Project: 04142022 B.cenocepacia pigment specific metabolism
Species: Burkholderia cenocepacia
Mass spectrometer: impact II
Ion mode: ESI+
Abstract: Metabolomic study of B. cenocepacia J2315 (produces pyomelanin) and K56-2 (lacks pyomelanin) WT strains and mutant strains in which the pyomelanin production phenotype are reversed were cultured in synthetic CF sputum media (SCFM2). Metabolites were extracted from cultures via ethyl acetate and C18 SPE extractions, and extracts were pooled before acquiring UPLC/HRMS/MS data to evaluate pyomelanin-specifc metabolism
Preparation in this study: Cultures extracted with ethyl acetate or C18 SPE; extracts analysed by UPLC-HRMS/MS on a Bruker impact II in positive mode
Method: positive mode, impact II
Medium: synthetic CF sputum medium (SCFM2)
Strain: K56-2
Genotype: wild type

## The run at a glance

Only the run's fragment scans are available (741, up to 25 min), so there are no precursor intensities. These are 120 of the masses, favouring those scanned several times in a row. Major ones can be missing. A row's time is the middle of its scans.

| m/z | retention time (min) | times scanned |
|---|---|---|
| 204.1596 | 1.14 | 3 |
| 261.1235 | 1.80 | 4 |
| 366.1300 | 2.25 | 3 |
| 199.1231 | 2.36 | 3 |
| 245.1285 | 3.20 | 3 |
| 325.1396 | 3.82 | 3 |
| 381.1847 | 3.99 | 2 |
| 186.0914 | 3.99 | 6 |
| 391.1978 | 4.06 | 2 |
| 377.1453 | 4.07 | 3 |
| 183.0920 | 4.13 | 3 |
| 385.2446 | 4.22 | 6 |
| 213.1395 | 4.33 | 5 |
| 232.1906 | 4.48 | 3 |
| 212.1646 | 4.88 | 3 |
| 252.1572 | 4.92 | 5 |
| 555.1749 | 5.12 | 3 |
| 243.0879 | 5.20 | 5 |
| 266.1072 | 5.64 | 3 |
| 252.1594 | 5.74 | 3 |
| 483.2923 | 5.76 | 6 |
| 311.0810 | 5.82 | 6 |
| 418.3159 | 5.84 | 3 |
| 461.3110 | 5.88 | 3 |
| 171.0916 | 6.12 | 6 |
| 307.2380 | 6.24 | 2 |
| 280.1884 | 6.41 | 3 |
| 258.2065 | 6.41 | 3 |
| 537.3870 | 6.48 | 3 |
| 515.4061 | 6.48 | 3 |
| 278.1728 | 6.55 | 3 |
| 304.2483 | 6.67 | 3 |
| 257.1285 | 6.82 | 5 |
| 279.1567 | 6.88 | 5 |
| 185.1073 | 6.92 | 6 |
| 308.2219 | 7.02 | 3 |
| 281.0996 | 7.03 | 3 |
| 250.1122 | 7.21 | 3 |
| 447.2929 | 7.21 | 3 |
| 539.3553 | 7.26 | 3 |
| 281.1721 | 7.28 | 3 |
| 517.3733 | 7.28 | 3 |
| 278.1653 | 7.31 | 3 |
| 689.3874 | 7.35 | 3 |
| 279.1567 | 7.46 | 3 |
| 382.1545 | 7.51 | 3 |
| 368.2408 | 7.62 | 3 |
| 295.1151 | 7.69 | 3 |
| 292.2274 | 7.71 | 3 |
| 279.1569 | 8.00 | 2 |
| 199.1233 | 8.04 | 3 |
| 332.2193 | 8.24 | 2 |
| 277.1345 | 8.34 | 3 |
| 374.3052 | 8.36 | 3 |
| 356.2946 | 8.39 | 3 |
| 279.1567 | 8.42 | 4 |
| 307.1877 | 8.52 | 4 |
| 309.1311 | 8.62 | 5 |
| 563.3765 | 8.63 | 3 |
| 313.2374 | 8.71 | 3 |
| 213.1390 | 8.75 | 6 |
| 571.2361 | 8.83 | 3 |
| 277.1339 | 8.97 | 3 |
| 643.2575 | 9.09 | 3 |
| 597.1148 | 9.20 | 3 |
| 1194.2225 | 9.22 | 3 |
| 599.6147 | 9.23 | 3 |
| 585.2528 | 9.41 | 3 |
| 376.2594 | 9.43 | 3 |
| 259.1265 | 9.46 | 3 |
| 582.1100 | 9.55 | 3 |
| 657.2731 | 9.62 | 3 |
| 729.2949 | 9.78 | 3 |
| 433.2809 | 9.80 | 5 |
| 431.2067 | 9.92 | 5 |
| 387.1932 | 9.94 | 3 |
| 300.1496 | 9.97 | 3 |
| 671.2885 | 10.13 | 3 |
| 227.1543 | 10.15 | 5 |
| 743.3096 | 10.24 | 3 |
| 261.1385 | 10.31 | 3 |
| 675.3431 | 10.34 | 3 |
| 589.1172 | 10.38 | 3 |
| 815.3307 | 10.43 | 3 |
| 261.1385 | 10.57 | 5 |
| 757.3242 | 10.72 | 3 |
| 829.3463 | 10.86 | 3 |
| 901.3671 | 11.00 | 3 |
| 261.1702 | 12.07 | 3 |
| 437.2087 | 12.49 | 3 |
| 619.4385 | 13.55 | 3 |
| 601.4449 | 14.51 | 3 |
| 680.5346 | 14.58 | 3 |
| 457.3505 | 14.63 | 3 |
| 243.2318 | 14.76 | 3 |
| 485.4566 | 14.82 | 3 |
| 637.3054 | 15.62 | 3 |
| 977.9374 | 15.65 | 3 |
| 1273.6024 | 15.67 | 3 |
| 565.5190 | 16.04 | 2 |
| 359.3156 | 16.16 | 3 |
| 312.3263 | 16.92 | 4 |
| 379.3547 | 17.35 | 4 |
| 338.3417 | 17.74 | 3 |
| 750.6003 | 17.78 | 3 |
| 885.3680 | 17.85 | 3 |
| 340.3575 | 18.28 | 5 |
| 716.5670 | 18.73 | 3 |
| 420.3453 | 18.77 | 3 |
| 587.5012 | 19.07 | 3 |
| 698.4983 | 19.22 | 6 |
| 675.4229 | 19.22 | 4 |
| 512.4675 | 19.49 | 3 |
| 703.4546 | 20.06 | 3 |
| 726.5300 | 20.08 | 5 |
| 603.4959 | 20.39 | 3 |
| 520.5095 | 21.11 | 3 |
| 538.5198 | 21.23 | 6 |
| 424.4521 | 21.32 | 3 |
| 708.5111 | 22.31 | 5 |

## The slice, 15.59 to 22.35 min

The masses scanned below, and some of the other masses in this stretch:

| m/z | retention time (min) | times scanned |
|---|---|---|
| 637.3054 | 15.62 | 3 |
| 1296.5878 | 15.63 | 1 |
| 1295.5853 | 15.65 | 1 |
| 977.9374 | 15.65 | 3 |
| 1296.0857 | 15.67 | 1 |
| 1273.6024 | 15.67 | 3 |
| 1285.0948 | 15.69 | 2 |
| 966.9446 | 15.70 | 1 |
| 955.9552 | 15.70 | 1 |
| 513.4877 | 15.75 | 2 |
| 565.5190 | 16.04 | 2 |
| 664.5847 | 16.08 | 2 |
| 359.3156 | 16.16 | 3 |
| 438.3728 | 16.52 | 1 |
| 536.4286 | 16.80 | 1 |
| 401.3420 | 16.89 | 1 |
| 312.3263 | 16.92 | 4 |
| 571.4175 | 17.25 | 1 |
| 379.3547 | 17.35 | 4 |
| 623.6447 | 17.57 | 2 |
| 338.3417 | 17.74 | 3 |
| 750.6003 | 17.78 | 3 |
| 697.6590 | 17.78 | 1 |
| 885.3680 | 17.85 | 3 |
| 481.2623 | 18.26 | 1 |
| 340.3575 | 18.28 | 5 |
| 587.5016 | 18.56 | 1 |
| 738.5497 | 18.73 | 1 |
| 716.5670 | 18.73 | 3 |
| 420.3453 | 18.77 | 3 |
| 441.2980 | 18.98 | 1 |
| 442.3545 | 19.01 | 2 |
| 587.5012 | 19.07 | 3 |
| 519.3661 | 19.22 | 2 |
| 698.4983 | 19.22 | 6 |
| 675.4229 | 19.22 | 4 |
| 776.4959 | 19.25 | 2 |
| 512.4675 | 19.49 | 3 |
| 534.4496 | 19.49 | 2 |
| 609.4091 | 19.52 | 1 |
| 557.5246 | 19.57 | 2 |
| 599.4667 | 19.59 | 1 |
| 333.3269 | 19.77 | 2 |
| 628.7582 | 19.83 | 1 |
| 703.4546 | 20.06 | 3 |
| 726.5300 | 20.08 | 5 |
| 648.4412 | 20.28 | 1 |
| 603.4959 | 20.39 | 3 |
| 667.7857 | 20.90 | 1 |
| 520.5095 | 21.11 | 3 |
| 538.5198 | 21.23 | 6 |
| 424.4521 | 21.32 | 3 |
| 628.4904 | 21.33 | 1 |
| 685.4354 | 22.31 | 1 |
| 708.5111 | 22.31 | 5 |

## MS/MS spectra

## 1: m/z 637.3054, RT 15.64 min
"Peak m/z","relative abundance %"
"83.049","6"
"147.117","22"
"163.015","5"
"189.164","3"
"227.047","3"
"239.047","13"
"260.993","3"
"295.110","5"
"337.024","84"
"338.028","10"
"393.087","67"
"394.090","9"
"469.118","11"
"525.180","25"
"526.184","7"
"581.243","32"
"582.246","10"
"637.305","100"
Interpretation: Tentative composition C33H51O8P2+.
Annotated peaks: 83.049 = C5H7O+ | 147.117 = C11H15+ | 163.015 = C5H8O4P+ | 239.047 = C11H12O4P+ | 295.110 = C15H20O4P+ | 337.024 = C11H15O8P2+ | 393.087 = C15H23O8P2+ | 469.118 = C21H27O8P2+ | 525.180 = C25H35O8P2+ | 581.243 = C29H43O8P2+ loss of C4H8 | 637.305 = C33H51O8P2+ precursor
Candidates for C33H50O8P2 [M+H]+, with the chance of each: CC(C)(C)c1ccc(OP2(=O)OCC3(CO2)COP(=O)(Oc2ccc(C(C)(C)C)cc2C(C)(C)C)OC3)c(C(C)(C)C)c1: 0.47 | other: 0.53

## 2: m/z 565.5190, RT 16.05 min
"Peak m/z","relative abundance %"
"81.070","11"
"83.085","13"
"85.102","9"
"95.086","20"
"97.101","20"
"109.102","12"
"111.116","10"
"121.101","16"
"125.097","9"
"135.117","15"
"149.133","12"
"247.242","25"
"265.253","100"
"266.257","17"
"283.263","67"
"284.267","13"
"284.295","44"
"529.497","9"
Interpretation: Ion formula C36H69O4+; adduct and structure open.
Annotated peaks: 81.070 = C6H9+ | 83.085 = C6H11+ | 85.102 = C6H13+ | 95.086 = C7H11+ | 97.101 = C7H13+ | 109.102 = C8H13+ | 111.116 = C8H15+ | 121.101 = C9H13+ | 135.117 = C10H15+ | 149.133 = C11H17+ | 247.242 = C18H31+ | 265.253 = C18H33O+ | 283.263 = C18H35O2+ | 529.497 = C36H65O2+ loss of 2 H2O

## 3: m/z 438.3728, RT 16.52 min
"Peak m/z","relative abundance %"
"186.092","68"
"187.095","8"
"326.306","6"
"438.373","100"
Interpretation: Tentative composition C30H48NO+.
Annotated peaks: 186.092 = C12H12NO+ | 438.373 = C30H48NO+ precursor
Candidates for C30H47NO [M+H]+, with the chance of each: 2-[(Z)-icos-9-enyl]-1-methylquinolin-4-one, CCCCCCCCCCC=CCCCCCCCCc1cc(=O)c2ccccc2n1C: 0.13 | other: 0.87

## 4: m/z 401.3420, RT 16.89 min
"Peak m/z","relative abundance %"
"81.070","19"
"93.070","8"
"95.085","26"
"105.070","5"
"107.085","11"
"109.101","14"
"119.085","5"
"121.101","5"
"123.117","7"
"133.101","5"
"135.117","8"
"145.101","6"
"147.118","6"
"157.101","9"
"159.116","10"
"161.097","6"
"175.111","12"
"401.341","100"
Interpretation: [M+H]+ of C27H44O2. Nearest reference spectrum 7-Oxocholesterol, CC(C)CCCC(C)C1CCC2C3C(=O)C=C4CC(O)CCC4(C)C3CCC12C; the fit is partial, so an isomer is as likely. Alternative with the same formula: Calcidiol (C=C1CCC(O)CC1=CC=C1CCCC2(C)C1CCC2C(C)CCCC(C)(C)O). (Steroids and steroid derivatives).
Annotated peaks: 81.070 = C6H9+ | 93.070 = C7H9+ | 95.085 = C7H11+ | 105.070 = C8H9+ | 107.085 = C8H11+ | 109.101 = C8H13+ | 119.085 = C9H11+ | 121.101 = C9H13+ | 123.117 = C9H15+ | 133.101 = C10H13+ | 135.117 = C10H15+ | 145.101 = C11H13+ | 157.101 = C12H13+ | 159.116 = C12H15+ | 161.097 = C11H13O+ | 175.111 = C12H15O+ | 401.341 = C27H45O2+ precursor

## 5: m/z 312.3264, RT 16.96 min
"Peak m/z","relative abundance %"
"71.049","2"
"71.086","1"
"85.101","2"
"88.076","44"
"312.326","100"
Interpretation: Ion C20H42NO+, likely [M+H]+ of C20H41NO; structure open.
Annotated peaks: 71.049 = C4H7O+ | 88.076 = C4H10NO+ | 312.326 = C20H42NO+ precursor
Candidates for C20H41NO [M+H]+, with the chance of each: 4-hexadecylmorpholine, CCCCCCCCCCCCCCCCN1CCOCC1: 0.12 | other: 0.88

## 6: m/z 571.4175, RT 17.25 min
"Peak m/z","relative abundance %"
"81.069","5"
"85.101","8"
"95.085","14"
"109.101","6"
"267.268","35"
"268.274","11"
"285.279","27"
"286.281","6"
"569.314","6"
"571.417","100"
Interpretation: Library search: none. No confident formula. Low-mass fragments fit 95.085 C7H11+, 85.101 C6H13+, 81.069 C6H9+.

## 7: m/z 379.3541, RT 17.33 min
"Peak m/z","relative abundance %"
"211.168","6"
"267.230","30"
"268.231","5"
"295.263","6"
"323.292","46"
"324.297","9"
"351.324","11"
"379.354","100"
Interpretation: Ion C21H43N6+, likely [M+H]+ of C21H42N6; structure open.
Annotated peaks: 211.168 = C9H19N6+ | 267.230 = C13H27N6+ | 323.292 = C17H35N6+ loss of C4H8 | 351.324 = C19H39N6+ loss of C2H4 | 379.354 = C21H43N6+ precursor
Candidates for C21H42N6 [M+H]+, with the chance of each: CCCCN(CC)c1nc(N(CC)CC)nc(N(CCCC)CCCC)n1 (in silico): 0.17 | CCCCN(CCCC)c1nc(N(CC)CC)nc(N(CCC)CCC)n1: 0.07 | other: 0.76

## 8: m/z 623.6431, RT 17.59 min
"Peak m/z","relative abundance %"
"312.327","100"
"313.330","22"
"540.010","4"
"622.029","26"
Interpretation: Tentative composition C40H83N2O2+.
Annotated peaks: 312.327 = C20H42NO+

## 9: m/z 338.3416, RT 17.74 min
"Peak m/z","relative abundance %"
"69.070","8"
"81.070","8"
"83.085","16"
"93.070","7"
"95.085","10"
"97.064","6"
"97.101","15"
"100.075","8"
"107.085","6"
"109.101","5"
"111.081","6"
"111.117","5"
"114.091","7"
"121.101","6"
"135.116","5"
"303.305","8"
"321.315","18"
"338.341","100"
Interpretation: Ion C22H44NO+, likely [M+H]+ of C22H43NO; structure open. Class: Fatty Acyls.
Annotated peaks: 69.070 = C5H9+ | 81.070 = C6H9+ | 83.085 = C6H11+ | 93.070 = C7H9+ | 95.085 = C7H11+ | 97.064 = C6H9O+ | 97.101 = C7H13+ | 100.075 = C5H10NO+ | 107.085 = C8H11+ | 109.101 = C8H13+ | 111.081 = C7H11O+ | 111.117 = C8H15+ | 114.091 = C6H12NO+ | 121.101 = C9H13+ | 135.116 = C10H15+ | 303.305 = C22H39+ loss of H2O + NH3 | 321.315 = C22H41O+ loss of NH3 | 338.341 = C22H44NO+ precursor

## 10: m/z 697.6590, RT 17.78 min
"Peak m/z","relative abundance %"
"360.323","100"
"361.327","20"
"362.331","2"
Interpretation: Appears at about the same time as scan 9, and the two masses fit one molecule, C22H43NO, as [M+H]+ there and [2M+Na]+ here. So this ion is probably C44H86N2NaO2+.
Annotated peaks: 360.323 = C22H43NNaO+

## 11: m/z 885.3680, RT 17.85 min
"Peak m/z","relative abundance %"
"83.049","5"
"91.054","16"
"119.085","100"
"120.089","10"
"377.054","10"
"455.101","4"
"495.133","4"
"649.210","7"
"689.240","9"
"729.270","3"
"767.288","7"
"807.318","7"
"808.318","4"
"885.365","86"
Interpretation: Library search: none. No confident formula. Low-mass fragments fit 119.085 C9H11+, 91.054 C7H7+, 83.049 C5H7O+.

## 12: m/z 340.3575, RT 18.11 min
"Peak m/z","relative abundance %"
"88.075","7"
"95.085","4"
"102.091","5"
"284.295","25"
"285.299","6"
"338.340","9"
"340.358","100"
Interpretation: Ion C22H46NO+, likely [M+H]+ of C22H45NO; structure open. Class: Fatty Acyls.
Annotated peaks: 88.075 = C4H10NO+ | 95.085 = C7H11+ | 102.091 = C5H12NO+ | 284.295 = C18H38NO+ loss of C4H8 | 340.358 = C22H46NO+ precursor
Candidates for C22H45NO [M+H]+, with the chance of each: N-butyloctadecanamide, CCCCCCCCCCCCCCCCCC(=O)NCCCC: 0.23 | other: 0.77

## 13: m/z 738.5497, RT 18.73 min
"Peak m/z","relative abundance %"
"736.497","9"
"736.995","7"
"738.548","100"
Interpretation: Ion formula C40H77NNaO9+; adduct and structure open. This ion alone may not settle the call.

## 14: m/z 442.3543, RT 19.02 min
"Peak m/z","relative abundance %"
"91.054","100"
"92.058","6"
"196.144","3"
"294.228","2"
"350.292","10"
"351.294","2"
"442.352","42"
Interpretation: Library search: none. Candidate ion formulas, none certain: C25H48NO5+, score 0.11. Low-mass fragments fit 91.054 C7H7+.

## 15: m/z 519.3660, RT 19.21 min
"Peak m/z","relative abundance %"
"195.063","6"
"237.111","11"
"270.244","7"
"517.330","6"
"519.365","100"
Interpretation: Tentative composition C29H52NaO6+. A better scan would help confirm this.
Annotated peaks: 195.063 = C8H12NaO4+ | 237.111 = C11H18NaO4+ | 519.365 = C29H52NaO6+ precursor

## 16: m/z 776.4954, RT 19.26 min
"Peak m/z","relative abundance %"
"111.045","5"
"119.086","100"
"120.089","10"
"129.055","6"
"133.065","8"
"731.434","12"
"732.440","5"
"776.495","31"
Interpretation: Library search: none. No confident formula. Low-mass fragments fit 129.055 C6H9O3+, 119.086 C9H11+.

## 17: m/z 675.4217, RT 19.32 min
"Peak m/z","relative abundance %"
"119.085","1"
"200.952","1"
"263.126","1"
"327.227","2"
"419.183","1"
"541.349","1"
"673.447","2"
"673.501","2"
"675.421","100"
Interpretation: Tentative composition C40H60NaO7+. This ion alone may not settle the call.

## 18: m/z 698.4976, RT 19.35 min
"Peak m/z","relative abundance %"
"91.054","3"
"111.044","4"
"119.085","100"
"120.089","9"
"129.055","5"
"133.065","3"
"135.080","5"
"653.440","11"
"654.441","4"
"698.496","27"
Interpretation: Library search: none. Candidate ion formulas, none certain: C42H68NO7+, score 0.14. Neutral losses: C2H7N to 653.440. Low-mass fragments fit 135.080 C9H11O+, 129.055 C6H9O3+, 119.085 C9H11+.

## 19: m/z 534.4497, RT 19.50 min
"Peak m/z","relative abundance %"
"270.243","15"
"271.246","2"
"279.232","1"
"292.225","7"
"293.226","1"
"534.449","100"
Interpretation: Ion C31H61NNaO4+, likely [M+Na]+ of C31H61NO4; structure open. This ion alone may not settle the call.
Annotated peaks: 270.243 = C16H32NO2+ | 279.232 = C18H31O2+ | 292.225 = C16H31NNaO2+ | 534.449 = C31H61NNaO4+ precursor

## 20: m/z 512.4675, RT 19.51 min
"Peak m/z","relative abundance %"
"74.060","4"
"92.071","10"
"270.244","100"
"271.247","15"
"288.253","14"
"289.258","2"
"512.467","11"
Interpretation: Appears at about the same time as scan 19, and the two masses fit one molecule, C31H61NO4, as [M+Na]+ there and [M+H]+ here. That would make the ion C31H62NO4+.
Annotated peaks: 92.071 = C3H10NO2+ | 270.244 = C16H32NO2+ | 288.253 = C16H34NO3+ | 512.467 = C31H62NO4+ precursor

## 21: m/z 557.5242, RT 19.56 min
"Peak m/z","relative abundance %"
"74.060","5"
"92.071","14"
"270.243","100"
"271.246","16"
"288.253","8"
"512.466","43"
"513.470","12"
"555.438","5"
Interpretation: Tentative composition C33H69N2O4+.
Annotated peaks: 74.060 = C3H8NO+ | 92.071 = C3H10NO2+ | 270.243 = C16H32NO2+ | 288.253 = C16H34NO3+ | 512.466 = C31H62NO4+ loss of C2H7N

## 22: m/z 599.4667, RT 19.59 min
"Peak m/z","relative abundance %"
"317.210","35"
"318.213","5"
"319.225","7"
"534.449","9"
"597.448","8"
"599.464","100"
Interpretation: Ion formula C38H63O5+; adduct and structure open.

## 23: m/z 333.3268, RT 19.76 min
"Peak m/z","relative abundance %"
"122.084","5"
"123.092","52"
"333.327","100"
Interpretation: Tentative composition C22H41N2+.
Annotated peaks: 122.084 = C7H10N2+• | 123.092 = C7H11N2+ | 333.327 = C22H41N2+ precursor
Candidates for C22H41N2 [M]+, with the chance of each: N,N-dimethyl-1-pentadecylpyridin-1-ium-4-amine, CCCCCCCCCCCCCCC[n+]1ccc(N(C)C)cc1: 0.26 | other: 0.74

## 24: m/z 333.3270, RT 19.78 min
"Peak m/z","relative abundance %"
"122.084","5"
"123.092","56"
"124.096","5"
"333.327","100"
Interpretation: Tentative composition C22H41N2+.
Annotated peaks: 123.092 = C7H11N2+ | 333.327 = C22H41N2+ precursor
Candidates for C22H41N2 [M]+, with the chance of each: N,N-dimethyl-1-pentadecylpyridin-1-ium-4-amine, CCCCCCCCCCCCCCC[n+]1ccc(N(C)C)cc1: 0.26 | other: 0.74

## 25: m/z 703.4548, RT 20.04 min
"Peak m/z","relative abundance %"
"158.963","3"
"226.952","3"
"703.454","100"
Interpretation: Tentative composition C42H64NaO7+. This ion alone may not settle the call.

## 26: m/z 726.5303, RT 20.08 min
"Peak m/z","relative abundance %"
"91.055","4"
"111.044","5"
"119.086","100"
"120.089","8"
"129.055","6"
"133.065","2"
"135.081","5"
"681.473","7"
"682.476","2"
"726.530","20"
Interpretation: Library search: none. No confident formula. Low-mass fragments fit 135.081 C9H11O+, 129.055 C6H9O3+, 119.086 C9H11+, 111.044 C6H7O2+.

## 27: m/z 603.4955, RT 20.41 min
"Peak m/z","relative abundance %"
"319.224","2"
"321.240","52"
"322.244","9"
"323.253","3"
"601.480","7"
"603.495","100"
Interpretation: Ion C36H68NaO5+, likely [M+Na]+ of C36H68O5; structure open.
Annotated peaks: 321.240 = C18H34NaO3+ | 603.495 = C36H68NaO5+ precursor
Candidates for C36H68O5 [M+Na]+, with the chance of each: 12-[(Z,12R)-12-hydroxyoctadec-9-enoyl]oxyoctadecanoic acid, CCCCCCC(O)CC=CCCCCCCCC(=O)OC(CCCCCC)CCCCCCCCCCC(=O)O: 0.25 | [(Z,12R)-12-hydroxyoctadec-9-enoyl] 12-hydroxyoctadecanoate, CCCCCCC(O)CC=CCCCCCCCC(=O)OC(=O)CCCCCCCCCCC(O)CCCCCC: 0.07 | other: 0.68

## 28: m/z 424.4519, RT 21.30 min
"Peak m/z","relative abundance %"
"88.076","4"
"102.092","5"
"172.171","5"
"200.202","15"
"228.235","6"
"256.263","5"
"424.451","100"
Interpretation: Ion formula C28H58NO+; adduct and structure open. A better scan would help confirm this.

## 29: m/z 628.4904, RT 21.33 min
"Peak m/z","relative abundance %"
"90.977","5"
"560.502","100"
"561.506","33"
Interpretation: Ion formula C37H67NNaO5+; adduct and structure open. This ion alone may not settle the call.

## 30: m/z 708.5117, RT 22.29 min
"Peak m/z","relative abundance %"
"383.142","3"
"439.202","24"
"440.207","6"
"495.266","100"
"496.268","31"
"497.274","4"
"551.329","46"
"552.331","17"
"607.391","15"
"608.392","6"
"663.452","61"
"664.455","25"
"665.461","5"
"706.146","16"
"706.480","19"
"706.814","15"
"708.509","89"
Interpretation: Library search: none. Candidate ion formulas, none certain: C44H71NO4P+, score 0.12.

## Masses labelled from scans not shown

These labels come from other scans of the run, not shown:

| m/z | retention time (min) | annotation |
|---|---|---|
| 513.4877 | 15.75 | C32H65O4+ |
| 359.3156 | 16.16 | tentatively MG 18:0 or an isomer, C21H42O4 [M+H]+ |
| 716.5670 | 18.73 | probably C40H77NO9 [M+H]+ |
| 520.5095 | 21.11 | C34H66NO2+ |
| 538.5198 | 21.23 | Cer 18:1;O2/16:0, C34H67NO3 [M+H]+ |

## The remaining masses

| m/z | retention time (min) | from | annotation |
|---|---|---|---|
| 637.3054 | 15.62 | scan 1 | tentatively C33H51O8P2+ |
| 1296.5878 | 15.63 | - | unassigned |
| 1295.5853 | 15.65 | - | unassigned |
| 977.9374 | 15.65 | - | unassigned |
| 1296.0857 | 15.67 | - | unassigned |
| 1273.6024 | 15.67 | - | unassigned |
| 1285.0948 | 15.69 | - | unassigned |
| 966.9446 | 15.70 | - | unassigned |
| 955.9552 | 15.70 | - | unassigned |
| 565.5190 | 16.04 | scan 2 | C36H69O4+ |
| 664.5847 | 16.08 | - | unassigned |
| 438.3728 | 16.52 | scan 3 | tentatively C30H48NO+ |
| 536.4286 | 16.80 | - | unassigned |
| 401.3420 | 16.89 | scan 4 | tentatively 7-Oxocholesterol or an isomer, C27H44O2 [M+H]+ |
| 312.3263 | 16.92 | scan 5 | probably C20H41NO [M+H]+ |
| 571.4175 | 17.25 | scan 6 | unassigned |
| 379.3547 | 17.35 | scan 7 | probably C21H42N6 [M+H]+ |
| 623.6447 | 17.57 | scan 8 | tentatively C40H83N2O2+ |
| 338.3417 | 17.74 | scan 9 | probably C22H43NO [M+H]+ |
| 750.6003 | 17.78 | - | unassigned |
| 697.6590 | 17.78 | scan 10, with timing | probably [2M+Na]+ of the molecule that gives 338.3417 (C22H43NO) |
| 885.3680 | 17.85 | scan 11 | unassigned |
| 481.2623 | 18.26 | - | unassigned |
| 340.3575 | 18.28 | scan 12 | probably C22H45NO [M+H]+ |
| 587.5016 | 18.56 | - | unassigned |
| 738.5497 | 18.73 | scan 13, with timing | probably [M+Na]+ of the molecule that gives 716.5670 (C40H77NO9) |
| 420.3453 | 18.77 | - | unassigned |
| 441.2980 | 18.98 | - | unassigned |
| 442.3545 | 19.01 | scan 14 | unassigned |
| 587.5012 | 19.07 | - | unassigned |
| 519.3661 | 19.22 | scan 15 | tentatively C29H52NaO6+ |
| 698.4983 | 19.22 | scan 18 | unassigned |
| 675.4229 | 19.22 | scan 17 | tentatively C40H60NaO7+ |
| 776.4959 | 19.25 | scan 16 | unassigned |
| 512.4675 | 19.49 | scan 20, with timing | probably [M+H]+ of the molecule that gives 534.4496 (C31H61NO4) |
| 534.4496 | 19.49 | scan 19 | probably C31H61NO4 [M+Na]+ |
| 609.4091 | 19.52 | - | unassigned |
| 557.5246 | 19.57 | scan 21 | tentatively C33H69N2O4+ |
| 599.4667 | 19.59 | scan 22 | probably C38H63O5+ |
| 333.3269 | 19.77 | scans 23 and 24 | tentatively C22H41N2+ |
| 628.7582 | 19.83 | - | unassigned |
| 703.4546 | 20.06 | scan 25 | tentatively C42H64NaO7+ |
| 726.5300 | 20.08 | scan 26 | unassigned |
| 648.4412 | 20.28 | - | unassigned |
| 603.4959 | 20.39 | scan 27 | probably C36H68O5 [M+Na]+ |
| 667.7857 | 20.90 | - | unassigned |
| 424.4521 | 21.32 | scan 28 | probably C28H58NO+ |
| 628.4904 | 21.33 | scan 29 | probably C37H67NNaO5+ |
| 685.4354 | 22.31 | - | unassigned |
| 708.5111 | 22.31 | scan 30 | unassigned |

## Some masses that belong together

- At 17.74 min, 2 masses probably come from one molecule, C22H43NO: 338.3417 [M+H]+ and 697.6590 [2M+Na]+.
- At 18.73 min, 2 masses probably come from one molecule, C40H77NO9: 716.5670 [M+H]+ and 738.5497 [M+Na]+.
- At 19.49 min, 2 masses probably come from one molecule, C31H61NO4: 534.4496 [M+Na]+ and 512.4675 [M+H]+.